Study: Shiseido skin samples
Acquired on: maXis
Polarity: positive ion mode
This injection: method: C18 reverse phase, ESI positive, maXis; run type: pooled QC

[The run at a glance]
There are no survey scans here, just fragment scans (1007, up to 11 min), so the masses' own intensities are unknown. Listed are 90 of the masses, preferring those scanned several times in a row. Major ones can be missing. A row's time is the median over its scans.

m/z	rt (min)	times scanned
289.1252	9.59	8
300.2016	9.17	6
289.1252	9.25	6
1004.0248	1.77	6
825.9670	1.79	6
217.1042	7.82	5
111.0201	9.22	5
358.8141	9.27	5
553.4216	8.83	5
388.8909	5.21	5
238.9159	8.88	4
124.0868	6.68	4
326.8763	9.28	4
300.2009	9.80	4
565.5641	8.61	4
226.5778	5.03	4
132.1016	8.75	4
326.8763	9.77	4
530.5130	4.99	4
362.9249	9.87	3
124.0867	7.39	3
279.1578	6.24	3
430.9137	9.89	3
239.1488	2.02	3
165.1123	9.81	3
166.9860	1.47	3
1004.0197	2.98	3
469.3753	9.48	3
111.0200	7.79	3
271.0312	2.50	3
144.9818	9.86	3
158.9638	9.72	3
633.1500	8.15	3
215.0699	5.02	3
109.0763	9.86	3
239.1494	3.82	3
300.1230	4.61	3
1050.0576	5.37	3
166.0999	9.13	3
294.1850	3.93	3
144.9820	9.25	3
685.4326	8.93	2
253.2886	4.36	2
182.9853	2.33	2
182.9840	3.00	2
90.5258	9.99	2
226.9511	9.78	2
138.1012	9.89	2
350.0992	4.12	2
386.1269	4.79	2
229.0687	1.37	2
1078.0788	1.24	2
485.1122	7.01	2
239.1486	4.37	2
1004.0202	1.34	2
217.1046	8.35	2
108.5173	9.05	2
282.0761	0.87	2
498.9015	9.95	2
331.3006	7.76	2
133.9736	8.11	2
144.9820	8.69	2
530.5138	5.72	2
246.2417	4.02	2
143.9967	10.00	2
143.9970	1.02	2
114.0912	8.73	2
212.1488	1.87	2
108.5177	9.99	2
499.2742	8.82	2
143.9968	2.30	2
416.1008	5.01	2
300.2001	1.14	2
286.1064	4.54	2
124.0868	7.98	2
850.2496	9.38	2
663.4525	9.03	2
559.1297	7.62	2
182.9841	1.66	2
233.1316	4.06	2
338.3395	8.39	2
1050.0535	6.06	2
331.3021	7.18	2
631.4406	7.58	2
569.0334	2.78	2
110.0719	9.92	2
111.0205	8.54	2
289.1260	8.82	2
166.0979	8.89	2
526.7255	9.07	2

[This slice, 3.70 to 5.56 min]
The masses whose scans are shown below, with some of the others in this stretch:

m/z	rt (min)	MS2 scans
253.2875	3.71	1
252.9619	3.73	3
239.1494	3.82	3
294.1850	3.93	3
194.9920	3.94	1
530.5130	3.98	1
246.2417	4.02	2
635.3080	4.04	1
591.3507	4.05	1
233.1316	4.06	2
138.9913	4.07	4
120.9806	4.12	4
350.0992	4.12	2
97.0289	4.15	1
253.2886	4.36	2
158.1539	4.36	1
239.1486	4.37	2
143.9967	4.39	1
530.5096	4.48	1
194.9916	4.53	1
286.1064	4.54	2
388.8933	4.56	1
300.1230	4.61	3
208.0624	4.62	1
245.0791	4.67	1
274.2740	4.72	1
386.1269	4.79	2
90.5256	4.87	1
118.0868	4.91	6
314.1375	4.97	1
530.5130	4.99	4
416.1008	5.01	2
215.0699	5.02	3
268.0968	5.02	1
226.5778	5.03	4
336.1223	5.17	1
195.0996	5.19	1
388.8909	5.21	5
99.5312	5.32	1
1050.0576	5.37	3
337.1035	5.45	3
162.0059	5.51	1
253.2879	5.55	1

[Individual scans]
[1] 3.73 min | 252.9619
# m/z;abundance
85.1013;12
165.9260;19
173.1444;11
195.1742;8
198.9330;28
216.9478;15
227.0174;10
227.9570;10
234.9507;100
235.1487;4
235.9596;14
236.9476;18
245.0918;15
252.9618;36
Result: Likely inorganic or metal-containing ion. A better scan would help confirm this.

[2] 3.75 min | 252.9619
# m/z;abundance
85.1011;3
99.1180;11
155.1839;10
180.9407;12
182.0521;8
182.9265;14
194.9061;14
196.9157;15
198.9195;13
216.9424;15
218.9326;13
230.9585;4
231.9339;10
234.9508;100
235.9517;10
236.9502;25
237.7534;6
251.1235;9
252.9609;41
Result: Likely inorganic or metal-containing ion. A better scan would help confirm this.

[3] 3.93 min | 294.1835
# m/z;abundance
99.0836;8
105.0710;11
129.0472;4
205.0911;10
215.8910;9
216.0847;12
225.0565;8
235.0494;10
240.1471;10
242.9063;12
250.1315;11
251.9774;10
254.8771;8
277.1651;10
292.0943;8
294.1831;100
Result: Tentative composition C20H24NO+. A better scan would help confirm this.

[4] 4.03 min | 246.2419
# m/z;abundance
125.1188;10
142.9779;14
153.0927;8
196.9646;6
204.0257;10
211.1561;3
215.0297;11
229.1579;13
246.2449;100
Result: Tentative composition C14H32NO2+. A better scan would help confirm this.

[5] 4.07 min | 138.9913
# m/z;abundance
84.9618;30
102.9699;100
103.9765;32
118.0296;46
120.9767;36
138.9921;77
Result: Reads as calcium adduct ion (CaCH7O5+). A better scan would help confirm this.

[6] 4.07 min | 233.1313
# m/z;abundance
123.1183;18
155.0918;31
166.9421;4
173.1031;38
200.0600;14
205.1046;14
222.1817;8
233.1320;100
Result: Composition C18H17+; not identified further. A better scan would help confirm this.

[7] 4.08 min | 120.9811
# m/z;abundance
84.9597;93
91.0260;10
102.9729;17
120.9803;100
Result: Likely inorganic or metal-containing ion. A better scan would help confirm this.

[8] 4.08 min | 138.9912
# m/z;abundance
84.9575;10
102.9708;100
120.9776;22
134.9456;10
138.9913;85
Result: Reads as calcium adduct ion (CaCH7O5+).

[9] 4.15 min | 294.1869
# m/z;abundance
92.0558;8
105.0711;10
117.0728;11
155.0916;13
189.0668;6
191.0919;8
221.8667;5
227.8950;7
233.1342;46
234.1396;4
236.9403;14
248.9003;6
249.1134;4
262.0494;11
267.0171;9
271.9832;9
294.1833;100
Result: Tentative composition C20H24NO+.

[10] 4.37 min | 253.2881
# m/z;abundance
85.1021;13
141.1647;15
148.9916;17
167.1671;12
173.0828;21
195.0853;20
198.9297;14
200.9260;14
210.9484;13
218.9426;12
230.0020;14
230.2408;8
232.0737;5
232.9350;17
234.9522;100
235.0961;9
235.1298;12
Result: By mass alone: 141.1647 C10H21+, 85.1021 C6H13+.

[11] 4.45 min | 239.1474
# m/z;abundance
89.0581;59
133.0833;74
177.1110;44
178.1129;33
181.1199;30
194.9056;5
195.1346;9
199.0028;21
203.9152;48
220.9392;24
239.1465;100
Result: Tentative composition C10H23O6+.

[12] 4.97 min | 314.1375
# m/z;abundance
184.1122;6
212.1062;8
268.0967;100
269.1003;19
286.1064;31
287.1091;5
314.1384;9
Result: Likely Coumarin 314, CCOC(=O)c1cc2cc3c4c(c2oc1=O)CCCN4CCC3 (C18H19NO4, [M+H]+).
Peak assignments:
314.1384 C18H20NO4+ precursor
286.1064 C16H16NO4+
268.0967 C16H14NO3+
212.1062 C14H14NO+
184.1122 C13H14N+
Ranked candidates for C18H19NO4 [M+H]+:
Coumarin 314, CCOC(=O)c1cc2cc3c4c(c2oc1=O)CCCN4CCC3 0.73
none of these 0.27

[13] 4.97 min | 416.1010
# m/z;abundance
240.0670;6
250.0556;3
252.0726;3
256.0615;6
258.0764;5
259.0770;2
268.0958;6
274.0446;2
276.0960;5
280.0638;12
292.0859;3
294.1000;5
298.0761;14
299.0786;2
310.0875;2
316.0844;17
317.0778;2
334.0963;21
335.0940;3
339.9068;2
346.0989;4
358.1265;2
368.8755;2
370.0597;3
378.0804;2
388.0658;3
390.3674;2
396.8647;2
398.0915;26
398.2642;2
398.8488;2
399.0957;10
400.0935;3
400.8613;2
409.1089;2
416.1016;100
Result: Ranked ion formulas (unconfirmed): C24H13F3N3O+ 0.70; C17H22NO9S+ 0.23. If right, neutral C24H12F3N3O, [M+H]+. Under C24H13F3N3O+: peaks explained: 398.0915 C24H11F3N3+, 388.0658 C22H9F3N3O+, 346.0989 C23H12N3O+, 334.0963 C22H12N3O+, 317.0778 C21H11F2O+, 294.1000 C20H12N3+. Losses from the precursor: H2O to 398.0915.

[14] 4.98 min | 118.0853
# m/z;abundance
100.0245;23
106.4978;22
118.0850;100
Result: Tentative composition C5H12NO2+. A better scan would help confirm this.

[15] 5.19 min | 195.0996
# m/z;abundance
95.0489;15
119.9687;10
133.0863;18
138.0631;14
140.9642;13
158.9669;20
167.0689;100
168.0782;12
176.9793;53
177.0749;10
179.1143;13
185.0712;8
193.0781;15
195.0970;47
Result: Composition C11H15O3+; not identified further. A better scan would help confirm this.

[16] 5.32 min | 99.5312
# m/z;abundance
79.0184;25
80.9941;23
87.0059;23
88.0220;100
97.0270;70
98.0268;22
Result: No confident match or formula.

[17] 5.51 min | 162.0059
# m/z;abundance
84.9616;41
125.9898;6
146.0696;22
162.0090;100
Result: Likely inorganic or metal-containing ion. A better scan would help confirm this.

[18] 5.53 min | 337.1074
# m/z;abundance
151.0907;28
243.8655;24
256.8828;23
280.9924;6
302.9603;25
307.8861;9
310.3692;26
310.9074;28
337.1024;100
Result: Tentative composition C18H18NaO5+. This ion alone may not settle the call.

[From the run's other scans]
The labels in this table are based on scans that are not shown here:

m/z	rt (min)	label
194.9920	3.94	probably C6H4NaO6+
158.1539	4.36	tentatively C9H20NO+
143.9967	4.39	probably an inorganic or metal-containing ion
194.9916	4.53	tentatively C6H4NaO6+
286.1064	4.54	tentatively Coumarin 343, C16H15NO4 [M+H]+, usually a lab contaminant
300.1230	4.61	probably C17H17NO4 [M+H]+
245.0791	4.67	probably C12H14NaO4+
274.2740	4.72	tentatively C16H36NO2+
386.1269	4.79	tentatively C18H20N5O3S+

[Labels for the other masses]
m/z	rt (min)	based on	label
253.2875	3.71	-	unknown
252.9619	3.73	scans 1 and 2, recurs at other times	probably an inorganic or metal-containing ion (perhaps background, or a peak's tail)
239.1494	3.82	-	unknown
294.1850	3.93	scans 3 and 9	tentatively C20H24NO+
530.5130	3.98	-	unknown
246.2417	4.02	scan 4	tentatively C14H32NO2+
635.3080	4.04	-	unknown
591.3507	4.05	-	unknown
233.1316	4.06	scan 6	probably C18H17+
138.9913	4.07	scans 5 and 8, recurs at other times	probably a calcium adduct ion (perhaps background, or a peak's tail)
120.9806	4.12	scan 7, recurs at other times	probably an inorganic or metal-containing ion (perhaps background, or a peak's tail)
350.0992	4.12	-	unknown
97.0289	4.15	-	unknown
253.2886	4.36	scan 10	unknown
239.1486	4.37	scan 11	tentatively C10H23O6+
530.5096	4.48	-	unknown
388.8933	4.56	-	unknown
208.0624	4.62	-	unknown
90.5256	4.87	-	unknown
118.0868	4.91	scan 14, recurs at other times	tentatively C5H12NO2+ (perhaps background, or a peak's tail)
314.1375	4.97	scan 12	likely Coumarin 314, C18H19NO4 [M+H]+, usually a lab contaminant
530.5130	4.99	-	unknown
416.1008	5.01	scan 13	unknown
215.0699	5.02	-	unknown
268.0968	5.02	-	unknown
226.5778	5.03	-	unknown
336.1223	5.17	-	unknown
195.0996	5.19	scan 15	probably C11H15O3+
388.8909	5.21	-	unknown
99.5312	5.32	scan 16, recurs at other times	unknown (perhaps background, or a peak's tail)
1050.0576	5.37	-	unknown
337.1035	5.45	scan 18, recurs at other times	tentatively C18H18NaO5+ (perhaps background, or a peak's tail)
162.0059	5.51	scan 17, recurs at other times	probably an inorganic or metal-containing ion (perhaps background, or a peak's tail)
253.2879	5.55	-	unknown